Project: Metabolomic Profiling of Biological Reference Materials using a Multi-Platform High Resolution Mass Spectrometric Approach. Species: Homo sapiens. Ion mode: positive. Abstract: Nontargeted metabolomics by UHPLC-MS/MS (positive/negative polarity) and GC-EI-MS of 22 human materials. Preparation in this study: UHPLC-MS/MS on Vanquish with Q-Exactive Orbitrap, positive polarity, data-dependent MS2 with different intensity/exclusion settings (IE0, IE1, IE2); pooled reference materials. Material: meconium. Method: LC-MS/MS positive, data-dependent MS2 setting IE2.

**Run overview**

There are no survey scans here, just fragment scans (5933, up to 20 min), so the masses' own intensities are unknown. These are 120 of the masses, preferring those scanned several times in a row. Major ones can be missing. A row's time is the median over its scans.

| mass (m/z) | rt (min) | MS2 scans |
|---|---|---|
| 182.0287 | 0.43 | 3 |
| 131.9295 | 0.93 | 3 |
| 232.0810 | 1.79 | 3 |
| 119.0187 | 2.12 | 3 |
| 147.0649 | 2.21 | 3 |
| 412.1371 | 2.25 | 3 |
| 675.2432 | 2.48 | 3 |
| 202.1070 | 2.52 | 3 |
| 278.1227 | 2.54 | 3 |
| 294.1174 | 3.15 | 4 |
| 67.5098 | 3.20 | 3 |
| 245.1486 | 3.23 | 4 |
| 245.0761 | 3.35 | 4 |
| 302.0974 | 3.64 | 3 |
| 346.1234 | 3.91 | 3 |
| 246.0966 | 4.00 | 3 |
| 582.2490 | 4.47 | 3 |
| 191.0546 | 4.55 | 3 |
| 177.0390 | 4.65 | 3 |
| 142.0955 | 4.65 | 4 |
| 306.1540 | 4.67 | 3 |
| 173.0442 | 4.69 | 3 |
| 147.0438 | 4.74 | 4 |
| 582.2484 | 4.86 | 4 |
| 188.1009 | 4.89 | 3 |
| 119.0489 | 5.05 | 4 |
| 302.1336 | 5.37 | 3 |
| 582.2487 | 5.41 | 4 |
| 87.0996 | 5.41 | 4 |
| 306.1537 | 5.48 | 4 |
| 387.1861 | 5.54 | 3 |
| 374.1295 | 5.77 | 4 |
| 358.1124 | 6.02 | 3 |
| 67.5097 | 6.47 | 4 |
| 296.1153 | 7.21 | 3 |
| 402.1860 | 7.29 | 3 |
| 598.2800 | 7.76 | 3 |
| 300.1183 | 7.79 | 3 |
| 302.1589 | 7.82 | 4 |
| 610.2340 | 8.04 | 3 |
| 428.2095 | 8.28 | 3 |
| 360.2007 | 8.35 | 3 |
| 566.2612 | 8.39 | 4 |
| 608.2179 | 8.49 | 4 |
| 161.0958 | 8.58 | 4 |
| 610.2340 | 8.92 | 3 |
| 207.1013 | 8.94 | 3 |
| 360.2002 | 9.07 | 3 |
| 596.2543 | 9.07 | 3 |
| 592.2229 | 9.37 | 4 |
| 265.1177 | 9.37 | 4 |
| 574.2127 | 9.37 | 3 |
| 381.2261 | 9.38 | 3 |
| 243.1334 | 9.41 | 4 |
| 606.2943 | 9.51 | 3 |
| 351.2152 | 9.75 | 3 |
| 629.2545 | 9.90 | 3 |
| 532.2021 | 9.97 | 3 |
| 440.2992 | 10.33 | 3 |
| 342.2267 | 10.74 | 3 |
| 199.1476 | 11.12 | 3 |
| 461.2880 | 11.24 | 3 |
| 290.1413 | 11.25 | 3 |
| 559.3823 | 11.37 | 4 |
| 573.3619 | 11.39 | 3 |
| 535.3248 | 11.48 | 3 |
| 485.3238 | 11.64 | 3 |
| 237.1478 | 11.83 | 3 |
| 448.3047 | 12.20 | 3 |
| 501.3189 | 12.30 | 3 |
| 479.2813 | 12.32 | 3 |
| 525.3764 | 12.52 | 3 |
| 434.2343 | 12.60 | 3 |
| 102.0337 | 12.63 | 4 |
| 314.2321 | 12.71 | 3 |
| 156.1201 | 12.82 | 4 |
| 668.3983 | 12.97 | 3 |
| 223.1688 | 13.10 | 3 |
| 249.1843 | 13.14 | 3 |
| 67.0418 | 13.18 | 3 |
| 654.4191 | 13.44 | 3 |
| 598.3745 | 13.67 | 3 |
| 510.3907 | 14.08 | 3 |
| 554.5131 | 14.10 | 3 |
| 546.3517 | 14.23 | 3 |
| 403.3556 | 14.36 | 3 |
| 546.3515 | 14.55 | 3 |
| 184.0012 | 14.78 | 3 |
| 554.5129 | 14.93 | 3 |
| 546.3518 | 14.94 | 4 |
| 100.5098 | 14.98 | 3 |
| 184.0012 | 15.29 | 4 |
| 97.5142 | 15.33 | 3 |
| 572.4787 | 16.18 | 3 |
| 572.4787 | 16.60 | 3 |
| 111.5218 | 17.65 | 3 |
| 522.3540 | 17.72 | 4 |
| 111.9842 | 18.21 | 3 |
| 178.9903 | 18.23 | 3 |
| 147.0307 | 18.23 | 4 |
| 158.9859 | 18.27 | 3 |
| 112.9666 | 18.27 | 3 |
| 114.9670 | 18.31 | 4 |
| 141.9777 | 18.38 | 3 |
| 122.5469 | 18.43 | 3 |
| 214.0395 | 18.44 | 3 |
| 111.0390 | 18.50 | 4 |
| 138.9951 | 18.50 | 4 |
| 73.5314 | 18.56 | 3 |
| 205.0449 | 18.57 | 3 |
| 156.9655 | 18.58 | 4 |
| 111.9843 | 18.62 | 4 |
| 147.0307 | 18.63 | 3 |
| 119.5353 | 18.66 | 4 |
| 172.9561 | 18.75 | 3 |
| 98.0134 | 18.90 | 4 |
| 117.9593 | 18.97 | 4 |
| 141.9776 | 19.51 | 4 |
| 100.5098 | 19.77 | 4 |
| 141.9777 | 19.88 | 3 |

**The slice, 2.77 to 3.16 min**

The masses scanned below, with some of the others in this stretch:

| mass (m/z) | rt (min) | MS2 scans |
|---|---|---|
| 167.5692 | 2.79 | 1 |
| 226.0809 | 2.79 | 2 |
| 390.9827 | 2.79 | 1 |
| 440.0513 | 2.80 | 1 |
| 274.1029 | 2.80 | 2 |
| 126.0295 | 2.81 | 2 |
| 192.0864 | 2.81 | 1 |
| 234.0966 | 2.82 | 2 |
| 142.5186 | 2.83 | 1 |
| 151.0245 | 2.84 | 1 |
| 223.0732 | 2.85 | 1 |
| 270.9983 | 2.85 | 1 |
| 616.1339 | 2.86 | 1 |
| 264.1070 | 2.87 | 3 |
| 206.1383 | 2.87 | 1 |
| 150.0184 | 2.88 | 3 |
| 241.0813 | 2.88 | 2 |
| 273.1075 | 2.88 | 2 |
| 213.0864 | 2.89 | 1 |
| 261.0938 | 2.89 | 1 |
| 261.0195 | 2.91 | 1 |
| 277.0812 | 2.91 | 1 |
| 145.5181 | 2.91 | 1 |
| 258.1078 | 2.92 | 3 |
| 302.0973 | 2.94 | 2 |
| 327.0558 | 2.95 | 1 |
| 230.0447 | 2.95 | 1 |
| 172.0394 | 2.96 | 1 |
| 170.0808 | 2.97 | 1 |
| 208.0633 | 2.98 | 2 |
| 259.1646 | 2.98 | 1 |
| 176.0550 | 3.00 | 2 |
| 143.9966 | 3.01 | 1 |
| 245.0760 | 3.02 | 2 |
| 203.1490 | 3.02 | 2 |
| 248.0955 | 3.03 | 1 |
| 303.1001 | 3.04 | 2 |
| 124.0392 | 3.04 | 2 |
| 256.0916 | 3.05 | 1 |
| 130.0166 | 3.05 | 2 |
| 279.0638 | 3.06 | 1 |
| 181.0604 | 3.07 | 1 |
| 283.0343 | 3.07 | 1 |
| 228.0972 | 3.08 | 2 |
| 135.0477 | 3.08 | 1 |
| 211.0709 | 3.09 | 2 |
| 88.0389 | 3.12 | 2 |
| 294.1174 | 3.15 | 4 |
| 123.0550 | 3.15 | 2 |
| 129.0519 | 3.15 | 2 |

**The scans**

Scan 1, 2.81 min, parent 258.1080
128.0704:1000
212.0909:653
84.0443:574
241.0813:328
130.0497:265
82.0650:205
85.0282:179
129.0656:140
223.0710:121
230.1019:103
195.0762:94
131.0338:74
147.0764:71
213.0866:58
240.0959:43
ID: Ion C10H16N3O5+, likely [M+H]+ of C10H15N3O5; structure open.
Peak assignments:
- 82.0650 C5H8N+
- 84.0443 C4H6NO+
- 85.0282 C4H5O2+
- 128.0704 C6H10NO2+
- 129.0656 C5H9N2O2+
- 130.0497 C5H8NO3+
- 131.0338 C5H7O4+
- 147.0764 C5H11N2O3+
- 195.0762 C9H11N2O3+ loss of CH5NO2
- 213.0866 C9H13N2O4+ loss of CH3NO
- 223.0710 C10H11N2O4+ loss of H2O + NH3
- 241.0813 C10H13N2O5+ loss of NH3

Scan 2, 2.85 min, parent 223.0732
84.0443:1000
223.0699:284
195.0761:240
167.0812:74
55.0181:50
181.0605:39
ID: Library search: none. Formula: undetermined. Low-mass fragments fit 84.0443 C4H6NO+, 55.0181 C3H3O+. Possible markers: 84.0443 (glutamate or glutamine fragment).

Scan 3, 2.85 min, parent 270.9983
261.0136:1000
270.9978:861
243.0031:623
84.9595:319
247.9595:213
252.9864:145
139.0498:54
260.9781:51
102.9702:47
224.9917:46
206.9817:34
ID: Probably not a sample metabolite as such: calcium adduct ion, CaC6H7N4O6+.

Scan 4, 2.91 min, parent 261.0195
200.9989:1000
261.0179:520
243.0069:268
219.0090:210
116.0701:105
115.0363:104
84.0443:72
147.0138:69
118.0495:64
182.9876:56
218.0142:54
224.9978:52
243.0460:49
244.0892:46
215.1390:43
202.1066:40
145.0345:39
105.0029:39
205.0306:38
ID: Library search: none. Formula: undetermined. Neutral losses: C2H2O to 219.0090, C2H4O2 to 200.9989. Low-mass fragments fit 84.0443 C4H6NO+.

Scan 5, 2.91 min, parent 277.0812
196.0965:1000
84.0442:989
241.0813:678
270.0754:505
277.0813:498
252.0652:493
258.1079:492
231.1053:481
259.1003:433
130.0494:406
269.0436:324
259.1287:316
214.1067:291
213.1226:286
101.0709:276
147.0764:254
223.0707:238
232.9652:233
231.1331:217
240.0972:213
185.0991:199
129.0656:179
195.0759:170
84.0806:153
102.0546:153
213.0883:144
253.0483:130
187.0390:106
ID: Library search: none. Formula: undetermined. Low-mass fragments fit 147.0764 C5H11N2O3+, 130.0494 C5H8NO3+, 129.0656 C5H9N2O2+, 102.0546 C4H8NO2+, 101.0709 C4H9N2O+, 84.0806 C5H10N+, 84.0442 C4H6NO+. Possible markers: 84.0806 (lysine or pipecolate immonium), 84.0442 (glutamate or glutamine fragment).

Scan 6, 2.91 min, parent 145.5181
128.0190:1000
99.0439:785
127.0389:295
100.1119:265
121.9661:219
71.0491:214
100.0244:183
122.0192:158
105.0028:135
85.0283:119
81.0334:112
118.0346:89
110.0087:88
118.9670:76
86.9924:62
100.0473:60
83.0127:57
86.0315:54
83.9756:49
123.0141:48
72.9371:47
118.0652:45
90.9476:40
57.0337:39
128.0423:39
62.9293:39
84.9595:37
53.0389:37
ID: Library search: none. Formula: undetermined.

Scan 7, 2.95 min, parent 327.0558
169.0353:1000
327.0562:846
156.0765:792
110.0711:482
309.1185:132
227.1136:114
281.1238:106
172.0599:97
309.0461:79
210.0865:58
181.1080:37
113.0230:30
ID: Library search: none. Candidate ion formulas, none certain: C11H11N4O8+ 0.25. Low-mass fragments fit 110.0711 C5H8N3+. Possible markers: 110.0711 (histidine immonium).

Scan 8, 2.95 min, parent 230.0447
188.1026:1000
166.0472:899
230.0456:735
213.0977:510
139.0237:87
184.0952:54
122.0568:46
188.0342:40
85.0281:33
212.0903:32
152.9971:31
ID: The ion is C7H13NNaO4S+. Another ion of the same compound would help confirm this.

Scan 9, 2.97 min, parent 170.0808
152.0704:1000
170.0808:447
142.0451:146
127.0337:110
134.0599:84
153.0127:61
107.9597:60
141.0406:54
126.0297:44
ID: [M+H]+ of C8H11NO3, probably pyridoxine, Cc1ncc(CO)c(CO)c1O. A better scan would help confirm this.
Chance of each structure for C8H11NO3 [M+H]+:
- 0.75 pyridoxine, Cc1ncc(CO)c(CO)c1O
- 0.25 something else
Peak assignments:
- 134.0599 C8H8NO+ loss of 2 H2O
- 152.0704 C8H10NO2+ loss of H2O
- 170.0808 C8H12NO3+ precursor

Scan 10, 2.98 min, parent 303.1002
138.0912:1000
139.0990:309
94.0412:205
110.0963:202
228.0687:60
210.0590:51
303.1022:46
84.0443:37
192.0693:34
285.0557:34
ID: Best ion formula, uncertain: C11H16N3O7+. The selected precursor is its M+1 isotope peak.

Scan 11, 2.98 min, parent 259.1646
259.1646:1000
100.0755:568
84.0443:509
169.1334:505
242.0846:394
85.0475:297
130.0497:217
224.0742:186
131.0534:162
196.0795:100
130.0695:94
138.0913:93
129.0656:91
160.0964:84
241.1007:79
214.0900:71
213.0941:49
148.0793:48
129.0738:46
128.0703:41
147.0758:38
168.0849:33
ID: Ion C12H23N2O4+, likely [M+H]+ of C12H22N2O4; structure open. Class: Carboxylic acids and derivatives.
Chance of each structure for C12H22N2O4 [M+H]+:
- 0.32 Gln-C7:0, CCCCCCC(=O)NC(CCC(N)=O)C(=O)O
- 0.03 4-methylhexanoylglutamine, CCC(C)CCC(=O)NC(CCC(N)=O)C(=O)O
- 0.65 something else
Peak assignments:
- 84.0443 C4H6NO+
- 100.0755 C5H10NO+
- 128.0703 C6H10NO2+
- 129.0656 C5H9N2O2+
- 130.0497 C5H8NO3+
- 138.0913 C8H12NO+
- 147.0758 C5H11N2O3+
- 160.0964 C7H14NO3+ loss of C5H9NO
- 169.1334 C9H17N2O+ loss of C3H6O3
- 259.1646 C12H23N2O4+ precursor

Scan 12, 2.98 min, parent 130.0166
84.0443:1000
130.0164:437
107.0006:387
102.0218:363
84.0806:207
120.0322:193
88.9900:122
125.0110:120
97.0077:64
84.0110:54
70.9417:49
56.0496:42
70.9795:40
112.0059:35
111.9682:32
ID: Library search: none. Formula: undetermined. Neutral losses: CO to 102.0218.

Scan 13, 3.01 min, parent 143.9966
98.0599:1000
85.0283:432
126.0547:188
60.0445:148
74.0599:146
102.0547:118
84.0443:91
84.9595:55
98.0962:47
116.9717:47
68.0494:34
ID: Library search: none. Formula: undetermined.

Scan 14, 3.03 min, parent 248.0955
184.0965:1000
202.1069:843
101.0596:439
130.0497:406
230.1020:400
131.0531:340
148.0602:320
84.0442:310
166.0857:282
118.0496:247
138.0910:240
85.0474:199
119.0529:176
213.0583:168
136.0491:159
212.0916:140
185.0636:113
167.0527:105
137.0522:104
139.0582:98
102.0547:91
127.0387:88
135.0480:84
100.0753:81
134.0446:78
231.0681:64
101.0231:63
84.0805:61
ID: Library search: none. Candidate ion formulas, none certain: C10H18NO4S+ 0.54. Top candidate: [M+H]+ of C10H17NO4S. Under C10H18NO4S+: assigned ions: 231.0681 C10H15O4S+, 213.0583 C10H13O3S+, 212.0916 C10H14NO4+, 202.1069 C9H16NO4+, 185.0636 C9H13O2S+, 184.0965 C9H14NO3+, 167.0527 C9H11OS+, 166.0857 C9H12NO2+, 148.0602 C5H10NO4+, 139.0582 C8H11S+, 138.0910 C8H12NO+, 135.0480 C5H11O2S+, 134.0446 C4H8NO4+, 131.0531 C6H11OS+, 130.0497 C5H8NO3+, 127.0387 C6H7O3+, 119.0529 C5H11OS+, 118.0496 C4H8NO3+, 102.0547 C4H8NO2+, 101.0596 C5H9O2+, 101.0231 C4H5O3+, 100.0753 C5H10NO+, 84.0805 C5H10N+, 84.0442 C4H6NO+. Neutral losses: H2O + NH3 to 213.0583, C5H7NO3 to 119.0529.

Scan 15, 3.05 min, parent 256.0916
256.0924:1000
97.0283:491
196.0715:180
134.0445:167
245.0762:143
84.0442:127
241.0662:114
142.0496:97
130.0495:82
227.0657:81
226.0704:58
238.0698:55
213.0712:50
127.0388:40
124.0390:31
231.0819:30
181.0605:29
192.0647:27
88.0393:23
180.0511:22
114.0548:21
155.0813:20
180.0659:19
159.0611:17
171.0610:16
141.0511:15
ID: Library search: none. Formula: undetermined. Neutral losses: C2H4O2 to 196.0715. Low-mass fragments fit 142.0496 C6H8NO3+, 130.0495 C5H8NO3+, 127.0388 C6H7O3+, 124.0390 C6H6NO2+, 97.0283 C5H5O2+, 84.0442 C4H6NO+. Possible markers: 84.0442 (glutamate or glutamine fragment).

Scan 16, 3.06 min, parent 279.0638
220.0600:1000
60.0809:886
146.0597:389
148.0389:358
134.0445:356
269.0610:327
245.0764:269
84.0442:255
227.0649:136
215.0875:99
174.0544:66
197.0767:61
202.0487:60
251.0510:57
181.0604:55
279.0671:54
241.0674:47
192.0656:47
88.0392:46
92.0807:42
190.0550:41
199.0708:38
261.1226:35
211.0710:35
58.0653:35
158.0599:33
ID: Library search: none. Formula: undetermined. Neutral losses: H2S to 245.0764. Low-mass fragments fit 84.0442 C4H6NO+, 60.0809 C3H10N+. Possible markers: 84.0442 (glutamate or glutamine fragment).

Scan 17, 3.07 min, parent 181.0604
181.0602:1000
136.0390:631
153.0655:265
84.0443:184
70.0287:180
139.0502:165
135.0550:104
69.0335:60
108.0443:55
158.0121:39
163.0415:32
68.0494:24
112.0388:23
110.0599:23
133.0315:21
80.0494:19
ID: The ion is C8H9N2O3+.
Peak assignments:
- 69.0335 C4H5O+
- 70.0287 C3H4NO+
- 84.0443 C4H6NO+ loss of C4H3NO2
- 108.0443 C6H6NO+ loss of C2H3NO2
- 135.0550 C7H7N2O+ loss of CH2O2
- 136.0390 C7H6NO2+ loss of CH3NO
- 139.0502 C6H7N2O2+ loss of C2H2O
- 153.0655 C7H9N2O2+ loss of CO
- 181.0602 C8H9N2O3+ precursor

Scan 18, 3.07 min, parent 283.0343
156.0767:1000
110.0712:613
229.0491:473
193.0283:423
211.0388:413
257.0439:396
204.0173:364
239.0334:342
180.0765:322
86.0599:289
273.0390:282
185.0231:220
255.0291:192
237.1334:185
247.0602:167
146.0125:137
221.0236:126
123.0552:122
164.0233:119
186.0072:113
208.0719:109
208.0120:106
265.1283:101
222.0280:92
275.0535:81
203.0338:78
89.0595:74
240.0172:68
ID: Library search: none. Formula: undetermined. Low-mass fragments fit 123.0552 C6H7N2O+, 89.0595 C4H9O2+, 86.0599 C4H8NO+.

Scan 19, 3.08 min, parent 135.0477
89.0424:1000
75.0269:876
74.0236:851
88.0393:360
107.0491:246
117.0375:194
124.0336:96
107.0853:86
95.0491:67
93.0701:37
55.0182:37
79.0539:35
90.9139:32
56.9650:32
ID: Ion C5H11O2S+, likely [M+H]+ of C5H10O2S; structure open.
Chance of each structure for C5H10O2S [M+H]+:
- 0.10 Methyl 3-(methylthio)propionate, COC(=O)CCSC
- 0.90 something else
Peak assignments:
- 75.0269 C3H7S+ loss of C2H4O2
- 89.0424 C4H9S+ loss of CH2O2
- 117.0375 C5H9OS+ loss of H2O

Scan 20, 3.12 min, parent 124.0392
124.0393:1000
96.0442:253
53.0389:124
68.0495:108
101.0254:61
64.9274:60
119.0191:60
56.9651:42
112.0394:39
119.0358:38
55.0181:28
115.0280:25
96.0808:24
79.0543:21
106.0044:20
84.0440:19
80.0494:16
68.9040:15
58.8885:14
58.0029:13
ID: The ion is C6H6NO2+.
Chance of each structure for C6H7NO3 [M+H-H2O]+:
- 0.07 3-hydroxy-5-(hydroxymethyl)-1H-pyridin-2-one, O=c1[nH]cc(CO)cc1O
- 0.05 2-hydroxy-1-methylpyrrole-3-carboxylic acid, Cn1ccc(C(=O)O)c1O
- 0.03 1-(hydroxymethyl)pyrrole-2-carboxylic acid, O=C(O)c1cccn1CO
- 0.85 something else
Peak assignments:
- 53.0389 C4H5+ loss of C2HNO2
- 55.0181 C3H3O+ loss of C3H3NO
- 68.0495 C4H6N+ loss of C2O2
- 80.0494 C5H6N+ loss of CO2
- 96.0442 C5H6NO+ loss of CO
- 124.0393 C6H6NO2+ precursor

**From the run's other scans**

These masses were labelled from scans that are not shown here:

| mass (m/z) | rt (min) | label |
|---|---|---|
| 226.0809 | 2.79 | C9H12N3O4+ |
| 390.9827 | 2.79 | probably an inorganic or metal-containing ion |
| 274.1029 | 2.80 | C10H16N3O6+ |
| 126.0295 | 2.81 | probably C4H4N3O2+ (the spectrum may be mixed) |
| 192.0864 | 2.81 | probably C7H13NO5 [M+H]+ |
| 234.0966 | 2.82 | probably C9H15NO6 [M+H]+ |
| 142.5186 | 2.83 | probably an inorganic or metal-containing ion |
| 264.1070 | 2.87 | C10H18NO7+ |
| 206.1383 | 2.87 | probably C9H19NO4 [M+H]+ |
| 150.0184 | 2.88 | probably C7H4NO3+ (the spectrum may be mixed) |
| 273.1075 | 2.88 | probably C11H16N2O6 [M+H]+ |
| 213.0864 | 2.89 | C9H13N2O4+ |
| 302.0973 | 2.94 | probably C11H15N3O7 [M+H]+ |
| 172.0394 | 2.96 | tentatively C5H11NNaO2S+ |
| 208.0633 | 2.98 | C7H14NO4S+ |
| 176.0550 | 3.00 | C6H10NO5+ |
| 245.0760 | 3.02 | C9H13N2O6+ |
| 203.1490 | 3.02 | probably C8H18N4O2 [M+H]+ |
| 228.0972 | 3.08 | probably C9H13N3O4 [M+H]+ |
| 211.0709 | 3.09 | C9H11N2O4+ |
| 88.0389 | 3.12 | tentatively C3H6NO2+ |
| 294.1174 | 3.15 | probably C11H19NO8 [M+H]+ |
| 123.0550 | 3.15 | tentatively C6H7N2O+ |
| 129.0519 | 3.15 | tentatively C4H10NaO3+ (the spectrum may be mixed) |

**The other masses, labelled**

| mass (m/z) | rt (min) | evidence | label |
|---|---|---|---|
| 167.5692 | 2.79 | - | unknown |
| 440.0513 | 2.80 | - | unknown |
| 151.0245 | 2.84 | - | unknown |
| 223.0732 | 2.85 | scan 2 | unknown |
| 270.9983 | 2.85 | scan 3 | probably a calcium adduct ion |
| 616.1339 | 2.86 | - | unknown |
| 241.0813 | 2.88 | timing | probably [M+H-NH3]+ of the molecule that gives 258.1078 (C10H15N3O5) |
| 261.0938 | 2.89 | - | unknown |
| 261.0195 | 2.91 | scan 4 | unknown |
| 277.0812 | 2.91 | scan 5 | unknown |
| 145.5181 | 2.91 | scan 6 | unknown |
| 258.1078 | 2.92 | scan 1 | probably C10H15N3O5 [M+H]+ |
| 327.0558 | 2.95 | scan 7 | unknown |
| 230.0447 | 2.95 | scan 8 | probably C7H13NNaO4S+ |
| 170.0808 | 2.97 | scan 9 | likely pyridoxine, C8H11NO3 [M+H]+ |
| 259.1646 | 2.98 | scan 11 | probably C12H22N2O4 [M+H]+ |
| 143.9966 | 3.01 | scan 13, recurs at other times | unknown (perhaps background, or a peak's tail) |
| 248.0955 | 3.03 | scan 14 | unknown |
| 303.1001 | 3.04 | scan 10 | perhaps an isotope peak of C11H16N3O7+ |
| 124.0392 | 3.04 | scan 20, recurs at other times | C6H6NO2+ (perhaps background, or a peak's tail) |
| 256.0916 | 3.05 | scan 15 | unknown |
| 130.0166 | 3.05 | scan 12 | unknown |
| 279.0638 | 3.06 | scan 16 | unknown |
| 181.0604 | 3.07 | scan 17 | C8H9N2O3+ |
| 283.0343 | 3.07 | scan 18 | unknown |
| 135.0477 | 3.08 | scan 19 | probably C5H10O2S [M+H]+ |

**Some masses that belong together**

- At 2.92 min, 2 masses probably come from one molecule, C10H15N3O5: 258.1078 [M+H]+ and 241.0813 [M+H-NH3]+.